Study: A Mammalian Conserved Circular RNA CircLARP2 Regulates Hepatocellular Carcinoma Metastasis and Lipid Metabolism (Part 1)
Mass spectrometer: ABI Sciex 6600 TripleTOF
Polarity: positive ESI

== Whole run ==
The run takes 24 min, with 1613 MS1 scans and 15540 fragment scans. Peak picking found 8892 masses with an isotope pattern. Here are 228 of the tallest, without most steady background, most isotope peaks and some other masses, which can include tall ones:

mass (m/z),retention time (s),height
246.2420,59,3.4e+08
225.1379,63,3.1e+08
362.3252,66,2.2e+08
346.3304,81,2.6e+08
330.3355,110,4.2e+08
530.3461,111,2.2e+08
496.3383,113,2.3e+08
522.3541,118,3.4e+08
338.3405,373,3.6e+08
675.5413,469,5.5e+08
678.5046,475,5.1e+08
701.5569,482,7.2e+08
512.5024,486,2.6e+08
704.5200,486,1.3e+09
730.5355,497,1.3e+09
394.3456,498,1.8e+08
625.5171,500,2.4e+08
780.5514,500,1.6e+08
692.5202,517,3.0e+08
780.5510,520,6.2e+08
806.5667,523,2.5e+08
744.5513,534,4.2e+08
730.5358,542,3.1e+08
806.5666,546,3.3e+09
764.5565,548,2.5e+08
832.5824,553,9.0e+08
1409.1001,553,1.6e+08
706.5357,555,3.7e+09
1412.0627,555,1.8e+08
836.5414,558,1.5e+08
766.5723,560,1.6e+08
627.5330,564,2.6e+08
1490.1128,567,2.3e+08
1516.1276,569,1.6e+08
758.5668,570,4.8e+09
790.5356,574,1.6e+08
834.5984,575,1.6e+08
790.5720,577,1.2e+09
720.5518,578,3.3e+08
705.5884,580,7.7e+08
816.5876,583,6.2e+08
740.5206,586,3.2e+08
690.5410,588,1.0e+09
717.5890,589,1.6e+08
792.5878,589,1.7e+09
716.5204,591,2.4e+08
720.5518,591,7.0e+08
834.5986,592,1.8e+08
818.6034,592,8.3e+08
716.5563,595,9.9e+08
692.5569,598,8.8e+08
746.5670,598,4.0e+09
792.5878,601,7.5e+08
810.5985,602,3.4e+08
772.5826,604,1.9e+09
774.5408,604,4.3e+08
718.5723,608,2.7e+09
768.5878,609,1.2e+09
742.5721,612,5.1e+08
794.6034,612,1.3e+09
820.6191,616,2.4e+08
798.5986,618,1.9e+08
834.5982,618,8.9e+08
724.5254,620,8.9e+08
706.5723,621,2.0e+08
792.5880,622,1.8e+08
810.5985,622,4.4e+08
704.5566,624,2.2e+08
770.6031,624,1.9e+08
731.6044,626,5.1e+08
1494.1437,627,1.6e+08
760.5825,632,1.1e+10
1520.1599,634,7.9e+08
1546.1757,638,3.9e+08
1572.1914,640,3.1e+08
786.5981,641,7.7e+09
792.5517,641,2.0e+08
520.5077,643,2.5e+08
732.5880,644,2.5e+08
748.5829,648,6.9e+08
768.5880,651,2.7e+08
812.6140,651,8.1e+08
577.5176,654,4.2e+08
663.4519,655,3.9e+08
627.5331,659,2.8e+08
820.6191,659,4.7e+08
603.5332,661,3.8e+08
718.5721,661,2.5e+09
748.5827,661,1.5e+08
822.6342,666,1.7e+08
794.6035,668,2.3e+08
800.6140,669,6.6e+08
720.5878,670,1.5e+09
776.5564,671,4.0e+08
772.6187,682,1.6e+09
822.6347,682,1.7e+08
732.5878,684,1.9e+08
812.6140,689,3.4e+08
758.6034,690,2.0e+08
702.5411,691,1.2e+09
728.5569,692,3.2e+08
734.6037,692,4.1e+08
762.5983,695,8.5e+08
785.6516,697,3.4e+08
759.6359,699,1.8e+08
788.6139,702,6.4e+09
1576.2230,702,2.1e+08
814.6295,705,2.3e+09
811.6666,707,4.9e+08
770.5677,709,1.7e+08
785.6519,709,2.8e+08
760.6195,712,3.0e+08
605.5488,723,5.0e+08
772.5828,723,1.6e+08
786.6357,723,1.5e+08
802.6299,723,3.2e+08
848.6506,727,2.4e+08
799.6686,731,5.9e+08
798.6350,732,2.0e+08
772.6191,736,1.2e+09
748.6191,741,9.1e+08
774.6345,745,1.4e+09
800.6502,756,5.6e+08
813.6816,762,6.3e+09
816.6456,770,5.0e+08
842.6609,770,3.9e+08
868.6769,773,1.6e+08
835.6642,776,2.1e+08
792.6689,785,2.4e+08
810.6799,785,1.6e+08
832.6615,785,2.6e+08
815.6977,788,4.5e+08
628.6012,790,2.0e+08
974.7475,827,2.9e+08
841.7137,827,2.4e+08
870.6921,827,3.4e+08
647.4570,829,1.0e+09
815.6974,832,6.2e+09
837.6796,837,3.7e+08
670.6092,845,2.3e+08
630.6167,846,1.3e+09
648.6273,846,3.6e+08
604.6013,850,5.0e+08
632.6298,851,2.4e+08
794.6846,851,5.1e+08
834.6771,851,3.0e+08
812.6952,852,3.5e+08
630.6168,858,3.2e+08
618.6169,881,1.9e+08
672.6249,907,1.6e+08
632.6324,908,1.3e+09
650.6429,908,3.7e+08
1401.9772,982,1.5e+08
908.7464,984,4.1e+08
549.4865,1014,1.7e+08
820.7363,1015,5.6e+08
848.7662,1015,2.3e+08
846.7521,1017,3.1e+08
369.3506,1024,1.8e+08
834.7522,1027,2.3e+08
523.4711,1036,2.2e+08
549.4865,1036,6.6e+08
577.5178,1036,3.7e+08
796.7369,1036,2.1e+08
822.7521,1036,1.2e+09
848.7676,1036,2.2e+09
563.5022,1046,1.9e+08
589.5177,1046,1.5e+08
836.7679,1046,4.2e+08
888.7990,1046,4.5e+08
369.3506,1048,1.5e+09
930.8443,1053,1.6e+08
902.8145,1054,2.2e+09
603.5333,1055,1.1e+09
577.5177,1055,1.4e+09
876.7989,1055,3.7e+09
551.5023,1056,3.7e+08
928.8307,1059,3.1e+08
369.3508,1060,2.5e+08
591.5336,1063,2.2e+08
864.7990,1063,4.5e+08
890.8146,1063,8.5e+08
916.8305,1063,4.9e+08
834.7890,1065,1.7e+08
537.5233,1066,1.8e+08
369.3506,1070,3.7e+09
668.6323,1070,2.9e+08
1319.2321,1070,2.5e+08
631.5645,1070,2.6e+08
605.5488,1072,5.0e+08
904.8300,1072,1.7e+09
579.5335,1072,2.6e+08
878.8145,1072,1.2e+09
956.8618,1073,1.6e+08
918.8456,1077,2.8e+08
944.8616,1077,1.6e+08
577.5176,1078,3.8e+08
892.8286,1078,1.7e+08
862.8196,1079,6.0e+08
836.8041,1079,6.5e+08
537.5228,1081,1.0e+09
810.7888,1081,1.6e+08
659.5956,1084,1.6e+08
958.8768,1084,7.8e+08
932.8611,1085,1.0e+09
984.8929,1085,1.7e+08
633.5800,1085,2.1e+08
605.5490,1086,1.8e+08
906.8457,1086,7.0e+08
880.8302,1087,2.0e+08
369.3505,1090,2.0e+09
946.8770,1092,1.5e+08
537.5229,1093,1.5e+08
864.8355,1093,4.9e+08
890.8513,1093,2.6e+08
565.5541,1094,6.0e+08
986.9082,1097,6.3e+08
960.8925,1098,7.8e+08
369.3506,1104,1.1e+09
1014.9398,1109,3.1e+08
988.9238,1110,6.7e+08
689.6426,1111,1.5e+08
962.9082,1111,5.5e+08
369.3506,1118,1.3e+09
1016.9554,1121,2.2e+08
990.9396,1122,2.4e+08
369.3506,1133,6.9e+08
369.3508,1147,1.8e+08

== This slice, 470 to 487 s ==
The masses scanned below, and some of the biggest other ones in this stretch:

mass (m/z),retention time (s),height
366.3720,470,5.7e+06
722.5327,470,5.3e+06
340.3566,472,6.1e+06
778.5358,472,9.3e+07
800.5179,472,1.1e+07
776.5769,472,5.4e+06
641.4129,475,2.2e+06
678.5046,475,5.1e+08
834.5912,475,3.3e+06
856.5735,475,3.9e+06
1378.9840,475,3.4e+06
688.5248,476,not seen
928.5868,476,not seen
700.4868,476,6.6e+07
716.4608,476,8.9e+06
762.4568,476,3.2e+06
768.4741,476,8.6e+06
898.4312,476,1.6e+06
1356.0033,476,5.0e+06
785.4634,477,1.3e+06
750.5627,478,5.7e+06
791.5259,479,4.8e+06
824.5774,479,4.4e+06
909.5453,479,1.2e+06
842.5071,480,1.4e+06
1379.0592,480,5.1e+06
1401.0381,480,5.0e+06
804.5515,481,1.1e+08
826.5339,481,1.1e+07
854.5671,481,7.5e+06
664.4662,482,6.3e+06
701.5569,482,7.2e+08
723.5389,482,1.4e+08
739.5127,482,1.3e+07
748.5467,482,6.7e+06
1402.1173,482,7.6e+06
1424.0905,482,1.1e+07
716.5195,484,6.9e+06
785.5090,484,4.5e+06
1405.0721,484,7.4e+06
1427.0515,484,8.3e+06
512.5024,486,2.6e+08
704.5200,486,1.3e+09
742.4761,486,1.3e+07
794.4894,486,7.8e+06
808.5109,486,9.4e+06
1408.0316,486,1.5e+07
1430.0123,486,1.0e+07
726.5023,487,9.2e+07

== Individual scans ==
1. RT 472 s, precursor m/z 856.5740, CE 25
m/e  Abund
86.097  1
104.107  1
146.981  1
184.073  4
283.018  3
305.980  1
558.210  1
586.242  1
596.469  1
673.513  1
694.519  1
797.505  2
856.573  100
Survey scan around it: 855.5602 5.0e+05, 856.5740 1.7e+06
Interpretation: Likely the lipid PC 42:10 (C50H80NO8P, [M+H]+). What was isolated is the M+2 isotope of that ion. (p = 0.82)

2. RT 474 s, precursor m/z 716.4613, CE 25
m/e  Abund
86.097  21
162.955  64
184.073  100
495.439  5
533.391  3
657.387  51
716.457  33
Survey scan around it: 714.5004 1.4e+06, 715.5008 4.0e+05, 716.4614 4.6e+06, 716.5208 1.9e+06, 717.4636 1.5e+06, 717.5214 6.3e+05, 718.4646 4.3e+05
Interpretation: Tentatively the lipid PC 28:0 (C36H72NO8P, [M+K]+). (p = 0.62)

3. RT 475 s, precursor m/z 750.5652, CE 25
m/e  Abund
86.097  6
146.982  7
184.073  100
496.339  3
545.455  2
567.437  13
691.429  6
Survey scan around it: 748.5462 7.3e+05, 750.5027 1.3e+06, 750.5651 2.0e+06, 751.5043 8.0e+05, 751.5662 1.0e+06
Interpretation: Assigned ions: 567.437 C30H64O7P+, 184.073 C5H15NO4P+, 86.097 C5H12N+. Ion formula C40H81NO9P+; adduct and structure open. (p = 1.00) Likely class: Glycerophospholipids.

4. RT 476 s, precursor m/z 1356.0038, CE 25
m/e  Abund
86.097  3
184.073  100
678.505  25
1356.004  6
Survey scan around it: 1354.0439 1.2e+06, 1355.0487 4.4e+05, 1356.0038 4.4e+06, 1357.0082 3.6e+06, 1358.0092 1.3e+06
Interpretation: Appears at about the same time as scan 2, and the two masses fit one molecule, C36H72NO8P, as [M+K]+ there and [2M+H]+ here. So this ion is probably C72H145N2O16P2+.

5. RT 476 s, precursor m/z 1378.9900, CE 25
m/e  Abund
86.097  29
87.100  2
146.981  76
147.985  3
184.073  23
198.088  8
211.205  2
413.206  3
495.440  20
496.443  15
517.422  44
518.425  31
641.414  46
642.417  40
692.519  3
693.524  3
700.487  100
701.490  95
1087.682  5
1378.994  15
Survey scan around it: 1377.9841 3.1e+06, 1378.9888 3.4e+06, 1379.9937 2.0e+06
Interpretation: Tentative composition C72H144N2NaO16P2+. What was isolated is the M+1 isotope of that ion.

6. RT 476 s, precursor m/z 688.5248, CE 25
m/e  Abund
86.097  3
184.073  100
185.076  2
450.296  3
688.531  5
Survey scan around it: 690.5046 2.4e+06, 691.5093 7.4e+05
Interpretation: Lipid: PC O-30:2 (C38H74NO7P, [M+H]+). Sum composition; the individual chains are not resolved.

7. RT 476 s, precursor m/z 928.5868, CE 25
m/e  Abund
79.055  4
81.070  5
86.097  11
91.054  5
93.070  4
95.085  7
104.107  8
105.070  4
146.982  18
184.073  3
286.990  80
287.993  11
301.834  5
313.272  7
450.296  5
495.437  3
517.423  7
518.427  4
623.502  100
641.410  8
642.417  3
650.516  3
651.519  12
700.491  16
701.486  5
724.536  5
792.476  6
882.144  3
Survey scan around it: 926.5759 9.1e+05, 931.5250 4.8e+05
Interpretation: By mass alone: 104.107 C5H14NO+, 95.085 C7H11+, 86.097 C5H12N+, 81.070 C6H9+. Formula: undetermined. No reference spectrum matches.

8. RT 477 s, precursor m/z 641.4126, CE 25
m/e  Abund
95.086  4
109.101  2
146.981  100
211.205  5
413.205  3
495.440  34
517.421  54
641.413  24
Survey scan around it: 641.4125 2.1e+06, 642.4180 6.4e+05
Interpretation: Ranked ion formulas (unconfirmed): C33H63NaO8P+, score 0.13. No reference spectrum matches.

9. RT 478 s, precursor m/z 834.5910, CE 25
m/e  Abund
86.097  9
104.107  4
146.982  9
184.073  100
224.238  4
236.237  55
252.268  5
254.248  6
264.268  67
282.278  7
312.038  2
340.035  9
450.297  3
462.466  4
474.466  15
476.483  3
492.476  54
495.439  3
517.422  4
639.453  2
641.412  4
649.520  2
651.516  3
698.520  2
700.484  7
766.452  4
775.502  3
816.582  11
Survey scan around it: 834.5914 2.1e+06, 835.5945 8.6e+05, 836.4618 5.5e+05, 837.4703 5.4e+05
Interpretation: Neutral losses: H2O to 816.582. By mass alone: 86.097 C5H12N+. Formula: undetermined. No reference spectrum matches.

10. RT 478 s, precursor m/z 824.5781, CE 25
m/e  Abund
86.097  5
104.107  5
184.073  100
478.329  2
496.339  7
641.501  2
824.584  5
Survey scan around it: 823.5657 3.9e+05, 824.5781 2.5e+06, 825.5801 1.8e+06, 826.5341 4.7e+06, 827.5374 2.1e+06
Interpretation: Likely the lipid PC 38:5;O (C46H82NO9P, [M+H]+). (p = 0.89)

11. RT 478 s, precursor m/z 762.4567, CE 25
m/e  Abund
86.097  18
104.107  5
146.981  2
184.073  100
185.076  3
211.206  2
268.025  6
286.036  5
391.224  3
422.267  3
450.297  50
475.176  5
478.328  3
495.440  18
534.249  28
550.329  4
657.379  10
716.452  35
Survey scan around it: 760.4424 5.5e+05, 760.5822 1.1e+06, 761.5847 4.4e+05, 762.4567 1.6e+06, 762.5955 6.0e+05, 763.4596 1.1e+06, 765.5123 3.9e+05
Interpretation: Neutral losses: CH2O2 to 716.452. By mass alone: 86.097 C5H12N+. Formula: undetermined. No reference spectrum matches.

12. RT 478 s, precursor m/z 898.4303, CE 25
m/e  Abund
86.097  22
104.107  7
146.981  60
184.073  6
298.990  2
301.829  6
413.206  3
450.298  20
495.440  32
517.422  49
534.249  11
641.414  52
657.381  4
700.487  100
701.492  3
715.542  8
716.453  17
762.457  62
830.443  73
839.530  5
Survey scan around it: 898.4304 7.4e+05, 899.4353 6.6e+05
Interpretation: By mass alone: 104.107 C5H14NO+, 86.097 C5H12N+. Formula: undetermined. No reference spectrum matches.

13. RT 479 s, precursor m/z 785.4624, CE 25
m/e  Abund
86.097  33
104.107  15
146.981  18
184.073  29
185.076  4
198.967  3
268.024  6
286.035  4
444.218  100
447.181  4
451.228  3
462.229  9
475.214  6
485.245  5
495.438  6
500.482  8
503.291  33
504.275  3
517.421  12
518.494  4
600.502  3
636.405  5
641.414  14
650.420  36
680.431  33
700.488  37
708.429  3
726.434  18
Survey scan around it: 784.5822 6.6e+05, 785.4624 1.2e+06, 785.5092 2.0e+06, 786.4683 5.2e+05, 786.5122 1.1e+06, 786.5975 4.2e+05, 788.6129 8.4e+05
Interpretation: By mass alone: 104.107 C5H14NO+, 86.097 C5H12N+. Formula: undetermined. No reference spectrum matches. The spectrum may be mixed.

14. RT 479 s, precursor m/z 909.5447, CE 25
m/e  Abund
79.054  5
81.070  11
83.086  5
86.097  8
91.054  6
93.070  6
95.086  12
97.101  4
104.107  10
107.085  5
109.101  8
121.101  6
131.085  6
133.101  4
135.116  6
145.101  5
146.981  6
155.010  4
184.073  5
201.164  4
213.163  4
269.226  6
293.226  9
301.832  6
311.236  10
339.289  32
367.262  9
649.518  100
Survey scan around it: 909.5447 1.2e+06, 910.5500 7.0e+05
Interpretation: Fragment formulas: 339.289 C21H39O3+, 95.086 C7H11+. Likely formula C49H81O13P ([M+H]+, ion C49H82O13P+). (p = 0.75)

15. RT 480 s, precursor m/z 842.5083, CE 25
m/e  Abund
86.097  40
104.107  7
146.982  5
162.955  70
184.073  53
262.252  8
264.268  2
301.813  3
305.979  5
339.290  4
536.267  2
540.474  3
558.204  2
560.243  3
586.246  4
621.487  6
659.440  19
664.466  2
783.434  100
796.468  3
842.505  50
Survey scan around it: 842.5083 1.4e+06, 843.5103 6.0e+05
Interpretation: Tentative composition C46H78KNO8P+. This ion alone may not settle the call. (p = 0.67)

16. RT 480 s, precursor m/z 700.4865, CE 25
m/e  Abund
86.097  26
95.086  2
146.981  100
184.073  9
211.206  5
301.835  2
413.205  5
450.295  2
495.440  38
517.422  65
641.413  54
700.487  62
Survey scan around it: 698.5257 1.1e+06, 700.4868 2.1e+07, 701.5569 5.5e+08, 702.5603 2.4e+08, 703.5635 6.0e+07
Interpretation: Elutes with scan 2, and together they fit one molecule, C36H72NO8P, as [M+K]+ there and [M+Na]+ here. Peaks explained: 641.413 C33H63NaO8P+, 517.422 C31H58NaO4+, 146.981 C2H5NaO4P+, 86.097 C5H12N+. PC 28:0, C36H72NO8P, [M+Na]+ (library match). Belongs to phosphatidylcholine.

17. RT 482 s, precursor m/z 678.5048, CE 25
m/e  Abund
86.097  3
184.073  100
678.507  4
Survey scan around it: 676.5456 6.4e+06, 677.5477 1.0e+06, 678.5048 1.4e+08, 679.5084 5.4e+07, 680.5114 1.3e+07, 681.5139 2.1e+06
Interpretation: Appears at about the same time as scan 16, and the two masses fit one molecule, C36H72NO8P, as [M+Na]+ there and [M+H]+ here. So this ion is probably C36H73NO8P+.

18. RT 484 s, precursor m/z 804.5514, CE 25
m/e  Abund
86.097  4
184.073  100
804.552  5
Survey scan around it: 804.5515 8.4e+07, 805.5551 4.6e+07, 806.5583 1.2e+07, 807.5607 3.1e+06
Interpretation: Elutes with scan 15, and together they fit one molecule, C46H78NO8P, as [M+K]+ there and [M+H]+ here. [M+H]+ of PC 38:7, C46H78NO8P. (p = 1.00)

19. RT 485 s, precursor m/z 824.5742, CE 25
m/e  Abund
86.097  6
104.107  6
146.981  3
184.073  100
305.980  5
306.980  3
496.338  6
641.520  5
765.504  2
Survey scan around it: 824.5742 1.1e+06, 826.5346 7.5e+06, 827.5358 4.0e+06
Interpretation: Peaks explained: 496.338 C24H51NO7P+, 184.073 C5H15NO4P+, 104.107 C5H14NO+, 86.097 C5H12N+. [M+H]+ of PC 38:5;O, C46H82NO9P. (p = 0.91)

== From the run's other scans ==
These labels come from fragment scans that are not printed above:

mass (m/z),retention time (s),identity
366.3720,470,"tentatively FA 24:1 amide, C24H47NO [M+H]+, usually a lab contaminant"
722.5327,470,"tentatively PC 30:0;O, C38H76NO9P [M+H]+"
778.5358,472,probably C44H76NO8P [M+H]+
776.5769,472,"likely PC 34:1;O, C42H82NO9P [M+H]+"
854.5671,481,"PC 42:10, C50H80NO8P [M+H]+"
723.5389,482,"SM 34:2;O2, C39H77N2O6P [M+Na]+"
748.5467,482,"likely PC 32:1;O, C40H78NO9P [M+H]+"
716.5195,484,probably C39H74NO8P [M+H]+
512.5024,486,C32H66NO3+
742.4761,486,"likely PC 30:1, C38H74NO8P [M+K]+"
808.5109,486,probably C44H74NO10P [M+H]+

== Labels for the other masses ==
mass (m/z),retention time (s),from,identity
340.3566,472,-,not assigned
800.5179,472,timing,probably [M+Na]+ of the molecule that gives 778.5358 (C44H76NO8P)
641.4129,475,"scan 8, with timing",probably an in-source fragment of the molecule that gives 700.4868 (putatively PC 28:0)
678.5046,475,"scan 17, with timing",probably [M+H]+ of the molecule that gives 700.4868 (putatively PC 28:0)
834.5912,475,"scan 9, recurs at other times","not assigned (perhaps background, or a peak's tail)"
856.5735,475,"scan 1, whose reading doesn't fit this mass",not assigned
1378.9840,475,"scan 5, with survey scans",probably an isotope peak of 1377.9839
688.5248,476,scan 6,"PC O-30:2, C38H74NO7P [M+H]+ (not in the survey scan, so doubtful)"
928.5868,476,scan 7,not assigned
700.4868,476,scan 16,"putatively PC 28:0, C36H72NO8P [M+Na]+"
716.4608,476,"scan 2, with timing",probably [M+K]+ of the molecule that gives 700.4868 (putatively PC 28:0)
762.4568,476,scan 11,not assigned
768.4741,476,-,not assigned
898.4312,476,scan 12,not assigned
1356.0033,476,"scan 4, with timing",probably [2M+H]+ of the molecule that gives 700.4868 (putatively PC 28:0)
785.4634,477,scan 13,not assigned
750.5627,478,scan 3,C40H81NO9P+
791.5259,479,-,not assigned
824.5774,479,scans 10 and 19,"likely PC 38:5;O, C46H82NO9P [M+H]+"
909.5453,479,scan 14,probably C49H81O13P [M+H]+
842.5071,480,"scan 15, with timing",probably [M+K]+ of the molecule that gives 804.5515 (PC 38:7)
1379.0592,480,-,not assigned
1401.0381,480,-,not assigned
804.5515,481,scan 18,"PC 38:7, C46H78NO8P [M+H]+"
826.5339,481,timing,probably [M+Na]+ of the molecule that gives 804.5515 (PC 38:7)
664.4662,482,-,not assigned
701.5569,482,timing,probably [M+H]+ of the molecule that gives 723.5389 (SM 34:2;O2)
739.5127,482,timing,probably [M+K]+ of the molecule that gives 723.5389 (SM 34:2;O2)
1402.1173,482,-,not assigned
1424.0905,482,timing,probably [2M+Na]+ of the molecule that gives 723.5389 (SM 34:2;O2)
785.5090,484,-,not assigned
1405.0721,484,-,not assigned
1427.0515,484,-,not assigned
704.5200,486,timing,probably [M+H]+ of the molecule that gives 742.4761 (likely PC 30:1)
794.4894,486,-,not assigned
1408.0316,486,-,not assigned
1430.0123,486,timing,probably [2M+Na]+ of the molecule that gives 742.4761 (likely PC 30:1)
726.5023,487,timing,probably [M+Na]+ of the molecule that gives 742.4761 (likely PC 30:1)

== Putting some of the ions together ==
- At 472 s, 2 masses probably come from one molecule, C44H76NO8P: 778.5358 [M+H]+ and 800.5179 [M+Na]+.
- At 476 s, 5 masses probably come from one molecule, putatively PC 28:0 (C36H72NO8P): 700.4868 [M+Na]+, 678.5046 [M+H]+, 716.4608 [M+K]+, 1356.0033 [2M+H]+ and 641.4129 fragment.
- At 481 s, 3 masses probably come from one molecule, PC 38:7 (C46H78NO8P): 804.5515 [M+H]+, 826.5339 [M+Na]+ and 842.5071 [M+K]+.
- At 482 s, 4 masses probably come from one molecule, SM 34:2;O2 (C39H77N2O6P): 723.5389 [M+Na]+, 701.5569 [M+H]+, 739.5127 [M+K]+ and 1424.0905 [2M+Na]+.
- At 486 s, 4 masses probably come from one molecule, likely PC 30:1 (C38H74NO8P): 742.4761 [M+K]+, 704.5200 [M+H]+, 726.5023 [M+Na]+ and 1430.0123 [2M+Na]+.